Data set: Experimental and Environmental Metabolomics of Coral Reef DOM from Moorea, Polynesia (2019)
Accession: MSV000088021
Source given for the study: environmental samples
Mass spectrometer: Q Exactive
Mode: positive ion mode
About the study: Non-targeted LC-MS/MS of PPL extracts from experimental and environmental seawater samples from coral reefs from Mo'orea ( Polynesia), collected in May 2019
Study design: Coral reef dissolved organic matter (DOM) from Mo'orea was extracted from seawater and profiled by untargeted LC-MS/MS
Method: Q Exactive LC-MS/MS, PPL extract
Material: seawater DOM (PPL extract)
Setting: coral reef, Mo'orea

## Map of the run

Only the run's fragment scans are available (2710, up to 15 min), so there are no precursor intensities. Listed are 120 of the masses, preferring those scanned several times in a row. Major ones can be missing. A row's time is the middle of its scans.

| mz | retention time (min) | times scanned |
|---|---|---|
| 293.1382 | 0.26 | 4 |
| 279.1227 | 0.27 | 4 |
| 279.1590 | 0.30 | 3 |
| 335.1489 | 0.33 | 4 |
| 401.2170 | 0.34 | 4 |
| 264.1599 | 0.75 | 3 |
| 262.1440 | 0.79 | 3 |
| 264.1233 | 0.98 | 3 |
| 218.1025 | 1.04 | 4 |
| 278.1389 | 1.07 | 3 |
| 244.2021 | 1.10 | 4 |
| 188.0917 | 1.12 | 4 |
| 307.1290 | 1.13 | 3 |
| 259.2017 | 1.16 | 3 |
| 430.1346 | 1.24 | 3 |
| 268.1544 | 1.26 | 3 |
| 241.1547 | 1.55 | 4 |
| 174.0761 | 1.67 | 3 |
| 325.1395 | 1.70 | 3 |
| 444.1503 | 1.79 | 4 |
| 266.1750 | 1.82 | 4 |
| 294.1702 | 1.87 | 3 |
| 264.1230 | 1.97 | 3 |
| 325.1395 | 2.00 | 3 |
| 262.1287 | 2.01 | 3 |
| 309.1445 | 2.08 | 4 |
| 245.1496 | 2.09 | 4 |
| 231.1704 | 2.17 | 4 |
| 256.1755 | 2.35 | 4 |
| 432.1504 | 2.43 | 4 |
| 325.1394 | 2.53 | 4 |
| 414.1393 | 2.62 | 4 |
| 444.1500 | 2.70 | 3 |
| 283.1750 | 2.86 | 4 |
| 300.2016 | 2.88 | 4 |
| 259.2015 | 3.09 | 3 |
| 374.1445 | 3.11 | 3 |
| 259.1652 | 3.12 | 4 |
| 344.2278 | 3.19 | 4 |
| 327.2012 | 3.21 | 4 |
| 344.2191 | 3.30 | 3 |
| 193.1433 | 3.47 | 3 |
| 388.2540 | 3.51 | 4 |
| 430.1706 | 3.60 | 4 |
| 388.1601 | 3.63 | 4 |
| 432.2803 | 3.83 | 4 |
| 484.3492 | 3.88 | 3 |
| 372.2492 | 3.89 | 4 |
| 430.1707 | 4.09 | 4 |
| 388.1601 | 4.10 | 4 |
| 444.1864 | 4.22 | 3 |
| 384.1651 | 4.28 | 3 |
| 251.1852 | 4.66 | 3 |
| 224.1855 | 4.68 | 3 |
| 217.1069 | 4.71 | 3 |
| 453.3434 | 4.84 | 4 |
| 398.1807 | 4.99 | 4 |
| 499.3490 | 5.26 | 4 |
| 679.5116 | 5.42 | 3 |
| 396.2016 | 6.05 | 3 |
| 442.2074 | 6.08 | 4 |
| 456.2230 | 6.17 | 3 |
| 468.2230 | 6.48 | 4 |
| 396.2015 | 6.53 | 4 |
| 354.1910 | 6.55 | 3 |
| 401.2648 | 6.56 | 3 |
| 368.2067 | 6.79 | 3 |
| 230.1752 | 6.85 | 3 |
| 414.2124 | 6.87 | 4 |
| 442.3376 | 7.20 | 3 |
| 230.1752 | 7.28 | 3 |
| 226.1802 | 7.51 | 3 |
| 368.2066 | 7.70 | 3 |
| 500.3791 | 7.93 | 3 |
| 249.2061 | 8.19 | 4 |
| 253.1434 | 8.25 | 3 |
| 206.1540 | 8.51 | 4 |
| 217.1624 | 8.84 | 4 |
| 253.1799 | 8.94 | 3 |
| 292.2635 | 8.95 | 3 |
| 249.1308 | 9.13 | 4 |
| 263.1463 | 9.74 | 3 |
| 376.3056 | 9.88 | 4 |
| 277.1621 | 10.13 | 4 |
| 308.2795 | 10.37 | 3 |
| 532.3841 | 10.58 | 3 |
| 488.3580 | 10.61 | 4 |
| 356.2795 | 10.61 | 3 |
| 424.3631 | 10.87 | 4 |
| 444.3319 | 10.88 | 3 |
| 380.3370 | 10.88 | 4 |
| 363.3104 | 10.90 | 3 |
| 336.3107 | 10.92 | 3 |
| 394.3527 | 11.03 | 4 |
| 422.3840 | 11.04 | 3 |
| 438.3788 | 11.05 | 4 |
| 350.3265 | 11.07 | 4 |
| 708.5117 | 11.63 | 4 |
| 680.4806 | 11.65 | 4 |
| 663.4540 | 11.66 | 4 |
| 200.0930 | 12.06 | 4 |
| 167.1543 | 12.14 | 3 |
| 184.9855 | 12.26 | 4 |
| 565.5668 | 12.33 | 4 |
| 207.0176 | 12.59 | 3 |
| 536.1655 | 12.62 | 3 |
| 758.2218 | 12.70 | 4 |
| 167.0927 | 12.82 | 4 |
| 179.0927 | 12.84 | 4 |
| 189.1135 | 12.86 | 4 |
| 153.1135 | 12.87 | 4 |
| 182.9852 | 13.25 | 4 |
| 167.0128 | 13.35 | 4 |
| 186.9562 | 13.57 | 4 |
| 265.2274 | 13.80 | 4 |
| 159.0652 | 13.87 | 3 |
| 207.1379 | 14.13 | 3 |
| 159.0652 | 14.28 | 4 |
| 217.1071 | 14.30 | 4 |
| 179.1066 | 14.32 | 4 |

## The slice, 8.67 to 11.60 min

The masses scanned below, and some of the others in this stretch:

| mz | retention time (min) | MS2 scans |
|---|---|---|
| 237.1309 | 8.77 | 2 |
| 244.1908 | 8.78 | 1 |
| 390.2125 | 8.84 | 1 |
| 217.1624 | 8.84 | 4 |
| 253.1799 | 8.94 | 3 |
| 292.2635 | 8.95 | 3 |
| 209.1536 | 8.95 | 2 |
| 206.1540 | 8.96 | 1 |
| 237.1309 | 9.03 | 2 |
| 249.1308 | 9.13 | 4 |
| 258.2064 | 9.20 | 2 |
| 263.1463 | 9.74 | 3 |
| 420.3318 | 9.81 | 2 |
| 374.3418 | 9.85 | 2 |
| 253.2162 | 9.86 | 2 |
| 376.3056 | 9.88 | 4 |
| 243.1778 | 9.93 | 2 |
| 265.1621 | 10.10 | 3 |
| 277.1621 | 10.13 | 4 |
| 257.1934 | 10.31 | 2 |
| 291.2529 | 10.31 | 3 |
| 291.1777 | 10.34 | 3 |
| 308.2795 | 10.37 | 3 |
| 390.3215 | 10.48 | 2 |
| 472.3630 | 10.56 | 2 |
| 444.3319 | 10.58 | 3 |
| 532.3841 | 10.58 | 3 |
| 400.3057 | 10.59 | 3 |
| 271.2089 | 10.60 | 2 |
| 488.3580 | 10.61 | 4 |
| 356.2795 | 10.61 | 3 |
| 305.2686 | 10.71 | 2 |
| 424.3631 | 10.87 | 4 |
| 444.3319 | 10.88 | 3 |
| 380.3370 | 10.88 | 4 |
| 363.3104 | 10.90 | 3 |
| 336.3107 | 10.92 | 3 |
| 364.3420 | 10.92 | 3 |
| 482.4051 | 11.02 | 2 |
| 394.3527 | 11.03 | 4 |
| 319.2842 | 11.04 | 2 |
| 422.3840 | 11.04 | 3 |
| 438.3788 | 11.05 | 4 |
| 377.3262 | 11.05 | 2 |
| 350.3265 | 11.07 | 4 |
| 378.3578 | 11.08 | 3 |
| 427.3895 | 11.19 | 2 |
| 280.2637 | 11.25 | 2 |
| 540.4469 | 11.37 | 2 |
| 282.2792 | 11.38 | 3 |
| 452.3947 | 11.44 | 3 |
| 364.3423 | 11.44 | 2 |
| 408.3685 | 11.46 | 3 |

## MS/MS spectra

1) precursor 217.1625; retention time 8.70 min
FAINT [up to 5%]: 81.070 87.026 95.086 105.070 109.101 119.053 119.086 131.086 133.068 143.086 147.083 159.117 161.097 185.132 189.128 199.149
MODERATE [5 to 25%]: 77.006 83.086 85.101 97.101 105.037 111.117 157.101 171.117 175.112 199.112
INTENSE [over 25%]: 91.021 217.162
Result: Likely formula C12H24OS ([M+H]+, ion C12H25OS+).
Peak formulas, by exact mass:
77.006 C2H5OS+
81.070 C6H9+
83.086 C6H11+
85.101 C6H13+
87.026 C4H7S+
91.021 C3H7OS+
95.086 C7H11+
97.101 C7H13+
105.037 C4H9OS+
109.101 C8H13+
111.117 C8H15+
119.053 C5H11OS+ loss of C7H14
133.068 C6H13OS+ loss of C6H12
147.083 C7H15OS+ loss of C5H10
217.162 precursor

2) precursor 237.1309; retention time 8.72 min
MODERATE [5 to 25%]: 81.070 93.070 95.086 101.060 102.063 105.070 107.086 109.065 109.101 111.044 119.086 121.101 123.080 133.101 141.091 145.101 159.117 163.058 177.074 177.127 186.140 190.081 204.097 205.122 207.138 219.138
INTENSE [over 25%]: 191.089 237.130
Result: The ion is C14H21OS+.
Peak formulas, by exact mass:
81.070 C6H9+
93.070 C7H9+
95.086 C7H11+
105.070 C8H9+
107.086 C8H11+
109.065 C7H9O+
109.101 C8H13+
119.086 C9H11+
121.101 C9H13+
123.080 C8H11O+
133.101 C10H13+
145.101 C11H13+ loss of C3H8OS
159.117 C12H15+ loss of C2H6OS
163.058 C10H11S+ loss of C4H10O
177.074 C11H13S+ loss of C3H8O
177.127 C12H17O+ loss of C2H4S
186.140 C14H18+•
190.081 C12H14S+•
191.089 C12H15S+ loss of C2H6O
204.097 C13H16S+•
237.130 precursor

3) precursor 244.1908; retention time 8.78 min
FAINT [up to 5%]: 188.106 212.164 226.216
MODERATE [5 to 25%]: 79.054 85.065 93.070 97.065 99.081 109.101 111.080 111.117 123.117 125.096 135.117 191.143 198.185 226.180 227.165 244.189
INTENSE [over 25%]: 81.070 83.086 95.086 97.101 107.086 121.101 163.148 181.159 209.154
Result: The ion is C13H26NO3+.
Peak formulas, by exact mass:
79.054 C6H7+
81.070 C6H9+
83.086 C6H11+
85.065 C5H9O+
93.070 C7H9+
95.086 C7H11+
97.065 C6H9O+
97.101 C7H13+
99.081 C6H11O+
107.086 C8H11+
109.101 C8H13+
111.080 C7H11O+
111.117 C8H15+
121.101 C9H13+
123.117 C9H15+
125.096 C8H13O+
135.117 C10H15+
163.148 C12H19+
181.159 C12H21O+ loss of CH5NO2
191.143 C13H19O+ loss of 2 H2O + NH3
198.185 C12H24NO+ loss of CH2O2
209.154 C13H21O2+ loss of H2O + NH3
212.164 C12H22NO2+ loss of CH4O
226.180 C13H24NO2+ loss of H2O
227.165 C13H23O3+ loss of NH3
244.189 precursor

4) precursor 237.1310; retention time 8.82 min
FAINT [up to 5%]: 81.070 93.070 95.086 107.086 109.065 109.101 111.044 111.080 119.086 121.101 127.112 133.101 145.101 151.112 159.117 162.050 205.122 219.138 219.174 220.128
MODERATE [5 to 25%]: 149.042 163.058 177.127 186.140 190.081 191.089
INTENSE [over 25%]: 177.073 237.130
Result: The ion is C14H21OS+.
Peak formulas, by exact mass:
81.070 C6H9+
93.070 C7H9+
95.086 C7H11+
107.086 C8H11+
109.065 C7H9O+
109.101 C8H13+
111.080 C7H11O+
119.086 C9H11+
121.101 C9H13+
127.112 C8H15O+
133.101 C10H13+
145.101 C11H13+ loss of C3H8OS
149.042 C9H9S+ loss of C5H12O
151.112 C10H15O+ loss of C4H6S
159.117 C12H15+ loss of C2H6OS
163.058 C10H11S+ loss of C4H10O
177.073 C11H13S+ loss of C3H8O
177.127 C12H17O+ loss of C2H4S
186.140 C14H18+•
190.081 C12H14S+•
191.089 C12H15S+ loss of C2H6O
220.128 C14H20S+•
237.130 precursor

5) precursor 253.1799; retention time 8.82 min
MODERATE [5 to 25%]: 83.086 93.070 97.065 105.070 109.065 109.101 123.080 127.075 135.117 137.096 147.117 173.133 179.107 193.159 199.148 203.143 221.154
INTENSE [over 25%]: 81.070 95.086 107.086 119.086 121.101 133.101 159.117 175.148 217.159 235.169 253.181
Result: Likely formula C15H24O3 ([M+H]+, ion C15H25O3+).
Peak formulas, by exact mass:
81.070 C6H9+
83.086 C6H11+
93.070 C7H9+
95.086 C7H11+
97.065 C6H9O+
105.070 C8H9+
107.086 C8H11+
109.065 C7H9O+
109.101 C8H13+
119.086 C9H11+
121.101 C9H13+
123.080 C8H11O+
127.075 C7H11O2+
133.101 C10H13+
135.117 C10H15+
137.096 C9H13O+
147.117 C11H15+
159.117 C12H15+
173.133 C13H17+
175.148 C13H19+ loss of C2H6O3
179.107 C11H15O2+ loss of C4H10O
193.159 C13H21O+ loss of C2H4O2
199.148 C15H19+ loss of 3 H2O
203.143 C14H19O+
217.159 C15H21O+ loss of 2 H2O
221.154 C14H21O2+ loss of CH4O
235.169 C15H23O2+ loss of H2O
253.181 precursor

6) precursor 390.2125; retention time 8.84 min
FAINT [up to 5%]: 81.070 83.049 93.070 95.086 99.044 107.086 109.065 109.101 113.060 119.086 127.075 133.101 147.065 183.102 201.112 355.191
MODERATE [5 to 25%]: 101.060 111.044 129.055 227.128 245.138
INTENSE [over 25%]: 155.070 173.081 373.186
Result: Likely formula C18H28O8 ([M+NH4]+, ion C18H32NO8+). Likely class: Carboxylic acids and derivatives.
Peak formulas, by exact mass:
83.049 C5H7O+
101.060 C5H9O2+
111.044 C6H7O2+
129.055 C6H9O3+
147.065 C6H11O4+
155.070 C8H11O3+
173.081 C8H13O4+
183.102 C10H15O3+
227.128 C12H19O4+
245.138 C12H21O5+
373.186 C18H29O8+ loss of NH3
Structure candidates for C18H28O8 [M+NH4]+, most likely first:
O=C1CCCCC(=O)OCCOC(=O)CCCCC(=O)OCCCCO1 (in silico) (11%)
something else (89%)

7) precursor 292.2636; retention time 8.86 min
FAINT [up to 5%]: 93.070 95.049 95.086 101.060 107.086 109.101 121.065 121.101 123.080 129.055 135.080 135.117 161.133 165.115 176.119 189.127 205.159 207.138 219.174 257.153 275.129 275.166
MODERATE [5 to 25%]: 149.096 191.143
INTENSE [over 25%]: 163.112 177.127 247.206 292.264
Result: The ion is C19H34NO+.
Peak formulas, by exact mass:
135.080 C9H11O+
149.096 C10H13O+
163.112 C11H15O+
177.127 C12H17O+
191.143 C13H19O+
247.206 C17H27O+ loss of C2H7N
292.264 precursor

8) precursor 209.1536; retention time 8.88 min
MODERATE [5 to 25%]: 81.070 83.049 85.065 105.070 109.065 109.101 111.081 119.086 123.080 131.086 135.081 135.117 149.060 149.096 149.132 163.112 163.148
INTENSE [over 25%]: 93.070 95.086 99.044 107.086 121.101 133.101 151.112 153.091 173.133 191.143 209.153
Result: The ion is C13H21O2+.
Peak formulas, by exact mass:
81.070 C6H9+
83.049 C5H7O+
85.065 C5H9O+
93.070 C7H9+
95.086 C7H11+
99.044 C5H7O2+
105.070 C8H9+
107.086 C8H11+
109.065 C7H9O+
109.101 C8H13+
111.081 C7H11O+ loss of C6H10O
119.086 C9H11+ loss of C4H10O2
121.101 C9H13+ loss of C4H8O2
123.080 C8H11O+ loss of C5H10O
131.086 C10H11+
133.101 C10H13+ loss of C3H8O2
135.081 C9H11O+ loss of C4H10O
135.117 C10H15+ loss of C3H6O2
149.096 C10H13O+ loss of C3H8O
149.132 C11H17+ loss of C2H4O2
151.112 C10H15O+ loss of C3H6O
153.091 C9H13O2+ loss of C4H8
163.112 C11H15O+ loss of C2H6O
163.148 C12H19+ loss of CH2O2
173.133 C13H17+ loss of 2 H2O
191.143 C13H19O+ loss of H2O
209.153 precursor

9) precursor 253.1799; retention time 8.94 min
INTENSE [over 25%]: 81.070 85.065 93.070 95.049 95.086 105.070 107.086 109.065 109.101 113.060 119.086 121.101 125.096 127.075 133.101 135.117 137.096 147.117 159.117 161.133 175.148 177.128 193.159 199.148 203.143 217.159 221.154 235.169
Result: Likely formula C15H24O3 ([M+H]+, ion C15H25O3+).
Peak formulas, by exact mass:
81.070 C6H9+
85.065 C5H9O+
93.070 C7H9+
95.049 C6H7O+
95.086 C7H11+
105.070 C8H9+
107.086 C8H11+
109.065 C7H9O+
109.101 C8H13+
113.060 C6H9O2+
119.086 C9H11+
121.101 C9H13+
125.096 C8H13O+
127.075 C7H11O2+
133.101 C10H13+
135.117 C10H15+
137.096 C9H13O+
147.117 C11H15+
159.117 C12H15+
161.133 C12H17+ loss of C3H8O3
175.148 C13H19+ loss of C2H6O3
177.128 C12H17O+ loss of C3H8O2
193.159 C13H21O+ loss of C2H4O2
199.148 C15H19+ loss of 3 H2O
203.143 C14H19O+
217.159 C15H21O+ loss of 2 H2O
221.154 C14H21O2+ loss of CH4O
235.169 C15H23O2+ loss of H2O
Structure candidates for C15H24O3 [M+H]+, most likely first:
7-methylidene-10-oxo-4-propan-2-ylundec-5-enoic acid, C=C(C=CC(CCC(=O)O)C(C)C)CCC(C)=O (6%)
tricinonoic acid, C=C(C=CC(CCC(C)=O)C(C)C)CCC(=O)O (4%)
COC(=O)C=C(C)CCC=C(C)CCC1OC1C (4%)
something else (86%)

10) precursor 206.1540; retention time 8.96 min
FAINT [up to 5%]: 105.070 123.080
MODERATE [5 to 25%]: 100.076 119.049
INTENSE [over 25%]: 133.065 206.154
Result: Likely formula C13H19NO ([M+H]+, ion C13H20NO+). Likely class: Benzene and substituted derivatives.
Peak formulas, by exact mass:
100.076 C5H10NO+
119.049 C8H7O+ loss of C5H13N
133.065 C9H9O+ loss of C4H11N
206.154 precursor

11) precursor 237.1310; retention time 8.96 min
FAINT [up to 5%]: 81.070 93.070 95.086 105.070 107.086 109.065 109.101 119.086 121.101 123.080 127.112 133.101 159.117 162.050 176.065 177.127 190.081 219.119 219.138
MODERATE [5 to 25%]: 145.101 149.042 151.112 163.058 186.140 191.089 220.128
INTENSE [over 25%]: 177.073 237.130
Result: The ion is C14H21OS+.
Peak formulas, by exact mass:
81.070 C6H9+
93.070 C7H9+
95.086 C7H11+
105.070 C8H9+
107.086 C8H11+
109.065 C7H9O+
109.101 C8H13+
119.086 C9H11+
121.101 C9H13+
123.080 C8H11O+
127.112 C8H15O+
133.101 C10H13+
145.101 C11H13+ loss of C3H8OS
149.042 C9H9S+ loss of C5H12O
151.112 C10H15O+ loss of C4H6S
159.117 C12H15+ loss of C2H6OS
162.050 C10H10S+•
163.058 C10H11S+ loss of C4H10O
177.073 C11H13S+ loss of C3H8O
177.127 C12H17O+ loss of C2H4S
186.140 C14H18+•
191.089 C12H15S+ loss of C2H6O
219.119 C14H19S+ loss of H2O
220.128 C14H20S+•
237.130 precursor

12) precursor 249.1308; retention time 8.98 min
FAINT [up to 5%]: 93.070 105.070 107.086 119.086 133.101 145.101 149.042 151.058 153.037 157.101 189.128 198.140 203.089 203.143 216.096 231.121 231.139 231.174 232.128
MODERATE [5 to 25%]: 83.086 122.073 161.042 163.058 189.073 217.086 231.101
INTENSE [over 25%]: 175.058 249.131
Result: The ion is C15H21OS+.
Peak formulas, by exact mass:
83.086 C6H11+
93.070 C7H9+
105.070 C8H9+
107.086 C8H11+
119.086 C9H11+
122.073 C8H10O+•
133.101 C10H13+
145.101 C11H13+
149.042 C9H9S+
151.058 C9H11S+ loss of C6H10O
153.037 C8H9OS+ loss of C7H12
157.101 C12H13+ loss of C3H8OS
161.042 C10H9S+ loss of C5H12O
163.058 C10H11S+ loss of C5H10O
175.058 C11H11S+ loss of C4H10O
189.073 C12H13S+ loss of C3H8O
189.128 C13H17O+ loss of C2H4S
198.140 C15H18+•
203.089 C13H15S+ loss of C2H6O
203.143 C14H19O+ loss of CH2S
231.121 C15H19S+ loss of H2O
249.131 precursor

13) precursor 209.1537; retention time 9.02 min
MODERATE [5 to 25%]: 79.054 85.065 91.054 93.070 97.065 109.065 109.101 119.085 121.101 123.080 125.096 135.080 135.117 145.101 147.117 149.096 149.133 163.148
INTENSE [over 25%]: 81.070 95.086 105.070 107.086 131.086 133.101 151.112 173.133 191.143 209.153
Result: The ion is C13H21O2+.
Peak formulas, by exact mass:
79.054 C6H7+
81.070 C6H9+
85.065 C5H9O+
91.054 C7H7+
93.070 C7H9+
95.086 C7H11+
97.065 C6H9O+
105.070 C8H9+
107.086 C8H11+
109.065 C7H9O+
109.101 C8H13+
119.085 C9H11+ loss of C4H10O2
121.101 C9H13+ loss of C4H8O2
123.080 C8H11O+ loss of C5H10O
125.096 C8H13O+ loss of C5H8O
131.086 C10H11+
133.101 C10H13+ loss of C3H8O2
135.080 C9H11O+ loss of C4H10O
135.117 C10H15+ loss of C3H6O2
145.101 C11H13+
147.117 C11H15+ loss of C2H6O2
149.096 C10H13O+ loss of C3H8O
149.133 C11H17+ loss of C2H4O2
151.112 C10H15O+ loss of C3H6O
163.148 C12H19+ loss of CH2O2
173.133 C13H17+ loss of 2 H2O
191.143 C13H19O+ loss of H2O
209.153 precursor

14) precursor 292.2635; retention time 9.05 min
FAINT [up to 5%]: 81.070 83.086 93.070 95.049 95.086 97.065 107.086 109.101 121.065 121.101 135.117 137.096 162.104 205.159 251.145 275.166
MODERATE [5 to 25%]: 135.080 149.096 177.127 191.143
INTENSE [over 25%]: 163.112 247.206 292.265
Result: The ion is C19H34NO+. Likely class: Benzene and substituted derivatives.
Peak formulas, by exact mass:
135.080 C9H11O+
149.096 C10H13O+
163.112 C11H15O+
177.127 C12H17O+
191.143 C13H19O+
247.206 C17H27O+ loss of C2H7N
292.265 precursor

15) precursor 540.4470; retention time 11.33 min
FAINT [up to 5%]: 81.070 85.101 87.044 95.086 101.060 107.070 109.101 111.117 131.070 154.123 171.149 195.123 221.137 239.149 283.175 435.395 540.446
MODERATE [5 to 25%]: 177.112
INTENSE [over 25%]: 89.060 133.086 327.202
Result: Tentatively CCCCCCCCCCCCCCOCCOCCOCCOCCOCCOCCOCCO or a related isomer (C28H58O8, [M+NH4]+). Likely class: Organooxygen compounds.
Peak formulas, by exact mass:
283.175 C12H27O7+
327.202 C14H31O8+
540.446 precursor

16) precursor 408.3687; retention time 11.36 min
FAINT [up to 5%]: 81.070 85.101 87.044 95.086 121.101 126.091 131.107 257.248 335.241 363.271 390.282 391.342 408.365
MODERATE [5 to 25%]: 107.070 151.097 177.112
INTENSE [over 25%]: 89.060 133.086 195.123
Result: Tentatively 2-[2-[2-(2-tetradecoxyethoxy)ethoxy]ethoxy]ethanol, CCCCCCCCCCCCCCOCCOCCOCCOCCO or a related isomer (C22H46O5, [M+NH4]+). Likely class: Organooxygen compounds.
Peak formulas, by exact mass:
85.101 C6H13+
107.070 C4H11O3+
151.097 C6H15O4+
195.123 C8H19O5+
408.365 precursor

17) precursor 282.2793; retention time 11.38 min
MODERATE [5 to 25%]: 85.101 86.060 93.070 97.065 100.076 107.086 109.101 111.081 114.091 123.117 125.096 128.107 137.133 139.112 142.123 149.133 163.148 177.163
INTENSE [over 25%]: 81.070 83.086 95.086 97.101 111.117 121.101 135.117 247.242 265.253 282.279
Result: A weak lead: FA 18:1 amide, C18H35NO, [M+H]+.
Peak formulas, by exact mass:
81.070 C6H9+
83.086 C6H11+
85.101 C6H13+
86.060 C4H8NO+
93.070 C7H9+
95.086 C7H11+
97.065 C6H9O+
97.101 C7H13+
100.076 C5H10NO+
107.086 C8H11+
109.101 C8H13+
111.081 C7H11O+
111.117 C8H15+
114.091 C6H12NO+
121.101 C9H13+
123.117 C9H15+
125.096 C8H13O+
128.107 C7H14NO+
135.117 C10H15+
137.133 C10H17+
139.112 C9H15O+
142.123 C8H16NO+
149.133 C11H17+
247.242 C18H31+ loss of H2O + NH3
265.253 C18H33O+ loss of NH3
282.279 precursor

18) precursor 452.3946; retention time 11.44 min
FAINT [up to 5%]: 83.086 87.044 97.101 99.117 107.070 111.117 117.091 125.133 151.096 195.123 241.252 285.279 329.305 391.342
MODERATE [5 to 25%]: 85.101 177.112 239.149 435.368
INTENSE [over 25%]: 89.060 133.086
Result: [M+NH4]+ of C24H50O6; probably CCCCCCCCCCCCCCOCCOCCOCCOCCOCCO or a near isomer. Likely class: Organooxygen compounds.
Peak formulas, by exact mass:
85.101 C6H13+
97.101 C7H13+
151.096 C6H15O4+
239.149 C10H23O6+
435.368 C24H51O6+ loss of NH3

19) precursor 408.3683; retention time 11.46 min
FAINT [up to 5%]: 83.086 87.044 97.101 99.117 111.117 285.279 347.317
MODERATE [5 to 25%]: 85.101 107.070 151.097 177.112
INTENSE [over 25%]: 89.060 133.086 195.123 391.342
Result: Tentatively 2-[2-[2-(2-tetradecoxyethoxy)ethoxy]ethoxy]ethanol, CCCCCCCCCCCCCCOCCOCCOCCOCCO or a related isomer (C22H46O5, [M+NH4]+).
Peak formulas, by exact mass:
85.101 C6H13+
107.070 C4H11O3+
151.097 C6H15O4+
195.123 C8H19O5+
391.342 C22H47O5+ loss of NH3

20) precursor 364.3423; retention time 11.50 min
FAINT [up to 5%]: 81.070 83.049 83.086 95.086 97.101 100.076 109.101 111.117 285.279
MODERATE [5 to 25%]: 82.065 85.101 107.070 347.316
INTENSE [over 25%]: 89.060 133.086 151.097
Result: Tentatively 2-[2-(2-tetradecoxyethoxy)ethoxy]ethanol, CCCCCCCCCCCCCCOCCOCCOCCO or a related isomer (C20H42O4, [M+NH4]+).
Peak formulas, by exact mass:
85.101 C6H13+
107.070 C4H11O3+
151.097 C6H15O4+
347.316 C20H43O4+ loss of NH3

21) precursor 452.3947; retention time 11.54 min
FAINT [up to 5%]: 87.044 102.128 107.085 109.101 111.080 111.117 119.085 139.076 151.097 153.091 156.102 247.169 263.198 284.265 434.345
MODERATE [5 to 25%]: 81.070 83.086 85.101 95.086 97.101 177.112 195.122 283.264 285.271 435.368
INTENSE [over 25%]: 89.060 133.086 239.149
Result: Tentatively CCCCCCCCCCCCCCOCCOCCOCCOCCOCCO or a related isomer (C24H50O6, [M+NH4]+). Likely class: Organooxygen compounds.
Peak formulas, by exact mass:
81.070 C6H9+
83.086 C6H11+
85.101 C6H13+
95.086 C7H11+
97.101 C7H13+
111.080 C7H11O+
151.097 C6H15O4+
195.122 C8H19O5+
239.149 C10H23O6+
435.368 C24H51O6+ loss of NH3
Structure candidates for C24H50O6 [M+NH4]+, most likely first:
CCCCCCCCCCCCCCOCCOCCOCCOCCOCCO (22%)
something else (78%)

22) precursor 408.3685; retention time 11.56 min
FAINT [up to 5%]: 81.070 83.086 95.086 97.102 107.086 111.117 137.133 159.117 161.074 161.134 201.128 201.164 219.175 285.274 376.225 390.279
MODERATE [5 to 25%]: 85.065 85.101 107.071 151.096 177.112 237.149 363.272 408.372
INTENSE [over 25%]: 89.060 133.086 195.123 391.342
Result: Tentatively 2-[2-[2-(2-tetradecoxyethoxy)ethoxy]ethoxy]ethanol, CCCCCCCCCCCCCCOCCOCCOCCOCCO or a related isomer (C22H46O5, [M+NH4]+). Likely class: Organooxygen compounds.
Peak formulas, by exact mass:
81.070 C6H9+
85.065 C5H9O+
85.101 C6H13+
97.102 C7H13+
107.071 C4H11O3+
151.096 C6H15O4+
195.123 C8H19O5+
391.342 C22H47O5+ loss of NH3
408.372 precursor

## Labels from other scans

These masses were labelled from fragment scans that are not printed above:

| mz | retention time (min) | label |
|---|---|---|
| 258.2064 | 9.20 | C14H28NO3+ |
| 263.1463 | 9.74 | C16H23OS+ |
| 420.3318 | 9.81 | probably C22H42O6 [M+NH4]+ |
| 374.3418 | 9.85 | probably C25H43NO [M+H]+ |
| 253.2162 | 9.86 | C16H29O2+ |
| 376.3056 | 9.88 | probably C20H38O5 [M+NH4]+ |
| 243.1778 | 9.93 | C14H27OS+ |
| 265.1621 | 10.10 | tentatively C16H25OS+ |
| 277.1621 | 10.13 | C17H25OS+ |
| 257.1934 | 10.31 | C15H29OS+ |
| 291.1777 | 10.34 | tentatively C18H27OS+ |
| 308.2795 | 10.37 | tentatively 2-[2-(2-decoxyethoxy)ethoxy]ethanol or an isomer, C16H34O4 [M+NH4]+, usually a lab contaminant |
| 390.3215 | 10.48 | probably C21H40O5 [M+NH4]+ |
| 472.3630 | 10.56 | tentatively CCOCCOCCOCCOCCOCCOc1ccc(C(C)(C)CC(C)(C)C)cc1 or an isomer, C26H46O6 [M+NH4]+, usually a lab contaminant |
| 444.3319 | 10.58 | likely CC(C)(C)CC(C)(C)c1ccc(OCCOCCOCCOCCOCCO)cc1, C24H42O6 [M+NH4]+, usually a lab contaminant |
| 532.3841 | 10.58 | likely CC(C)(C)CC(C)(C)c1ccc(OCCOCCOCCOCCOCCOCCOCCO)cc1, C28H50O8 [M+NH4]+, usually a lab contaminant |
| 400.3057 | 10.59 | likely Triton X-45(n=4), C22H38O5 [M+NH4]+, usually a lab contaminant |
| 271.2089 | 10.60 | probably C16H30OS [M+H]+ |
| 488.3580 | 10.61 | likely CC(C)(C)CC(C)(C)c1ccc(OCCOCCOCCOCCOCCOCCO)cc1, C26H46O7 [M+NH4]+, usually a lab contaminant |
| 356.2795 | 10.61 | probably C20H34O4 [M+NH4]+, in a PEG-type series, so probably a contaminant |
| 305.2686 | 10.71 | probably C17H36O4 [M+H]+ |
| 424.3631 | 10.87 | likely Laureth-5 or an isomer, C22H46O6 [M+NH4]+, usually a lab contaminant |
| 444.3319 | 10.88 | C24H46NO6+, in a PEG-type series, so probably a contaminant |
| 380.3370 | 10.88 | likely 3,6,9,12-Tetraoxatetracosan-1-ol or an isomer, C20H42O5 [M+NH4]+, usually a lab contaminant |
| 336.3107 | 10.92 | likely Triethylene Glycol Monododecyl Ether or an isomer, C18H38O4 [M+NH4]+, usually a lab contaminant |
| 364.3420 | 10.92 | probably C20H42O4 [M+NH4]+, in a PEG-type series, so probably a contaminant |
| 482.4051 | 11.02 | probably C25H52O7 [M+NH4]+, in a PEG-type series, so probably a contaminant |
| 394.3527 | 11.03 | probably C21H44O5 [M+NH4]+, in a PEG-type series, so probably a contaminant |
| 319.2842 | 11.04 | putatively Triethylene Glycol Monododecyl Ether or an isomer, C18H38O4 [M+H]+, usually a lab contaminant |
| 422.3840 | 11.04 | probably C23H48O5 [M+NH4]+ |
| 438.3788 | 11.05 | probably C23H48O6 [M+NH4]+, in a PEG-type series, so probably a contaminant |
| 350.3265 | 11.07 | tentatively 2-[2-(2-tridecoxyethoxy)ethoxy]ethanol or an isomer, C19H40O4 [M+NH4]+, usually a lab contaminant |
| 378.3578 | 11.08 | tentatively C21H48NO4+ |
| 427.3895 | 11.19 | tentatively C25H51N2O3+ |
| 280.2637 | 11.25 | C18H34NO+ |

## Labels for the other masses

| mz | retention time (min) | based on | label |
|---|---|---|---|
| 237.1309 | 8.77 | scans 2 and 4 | C14H21OS+ |
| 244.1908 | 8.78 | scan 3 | C13H26NO3+ |
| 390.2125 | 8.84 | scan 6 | probably C18H28O8 [M+NH4]+ |
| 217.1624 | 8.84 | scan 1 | probably C12H24OS [M+H]+ |
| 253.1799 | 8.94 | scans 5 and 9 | probably C15H24O3 [M+H]+ |
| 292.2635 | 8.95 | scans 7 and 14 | C19H34NO+ |
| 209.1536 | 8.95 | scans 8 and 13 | C13H21O2+ |
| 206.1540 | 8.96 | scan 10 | probably C13H19NO [M+H]+ |
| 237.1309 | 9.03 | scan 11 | C14H21OS+ |
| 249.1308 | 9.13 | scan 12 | C15H21OS+ |
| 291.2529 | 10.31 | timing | probably [M+H]+ of the molecule that gives 308.2795 (tentatively 2-[2-(2-decoxyethoxy)ethoxy]ethanol or an isomer), usually a lab contaminant |
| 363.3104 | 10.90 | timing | probably [M+H]+ of the molecule that gives 380.3370 (likely 3,6,9,12-Tetraoxatetracosan-1-ol or an isomer), usually a lab contaminant |
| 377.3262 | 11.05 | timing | probably [M+H]+ of the molecule that gives 394.3527 (C21H44O5), in a PEG-type series, so probably a contaminant |
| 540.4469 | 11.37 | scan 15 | tentatively CCCCCCCCCCCCCCOCCOCCOCCOCCOCCOCCOCCO or an isomer, C28H58O8 [M+NH4]+, usually a lab contaminant |
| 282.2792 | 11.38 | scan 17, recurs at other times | tentatively FA 18:1 amide, C18H35NO [M+H]+, usually a lab contaminant (perhaps background, or a peak's tail) |
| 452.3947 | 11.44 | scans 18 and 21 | likely CCCCCCCCCCCCCCOCCOCCOCCOCCOCCO or an isomer, C24H50O6 [M+NH4]+, usually a lab contaminant |
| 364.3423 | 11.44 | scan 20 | tentatively 2-[2-(2-tetradecoxyethoxy)ethoxy]ethanol or an isomer, C20H42O4 [M+NH4]+, usually a lab contaminant |
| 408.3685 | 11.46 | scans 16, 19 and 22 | tentatively 2-[2-[2-(2-tetradecoxyethoxy)ethoxy]ethoxy]ethanol or an isomer, C22H46O5 [M+NH4]+, usually a lab contaminant |

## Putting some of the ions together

- At 10.37 min, 2 masses probably come from one molecule, tentatively 2-[2-(2-decoxyethoxy)ethoxy]ethanol or an isomer (C16H34O4), usually a lab contaminant: 308.2795 [M+NH4]+ and 291.2529 [M+H]+.
- At 10.88 min, 2 masses probably come from one molecule, likely 3,6,9,12-Tetraoxatetracosan-1-ol or an isomer (C20H42O5), usually a lab contaminant: 380.3370 [M+NH4]+ and 363.3104 [M+H]+.
- At 11.03 min, 2 masses probably come from one molecule, C21H44O5, in a PEG-type series, so probably a contaminant: 394.3527 [M+NH4]+ and 377.3262 [M+H]+.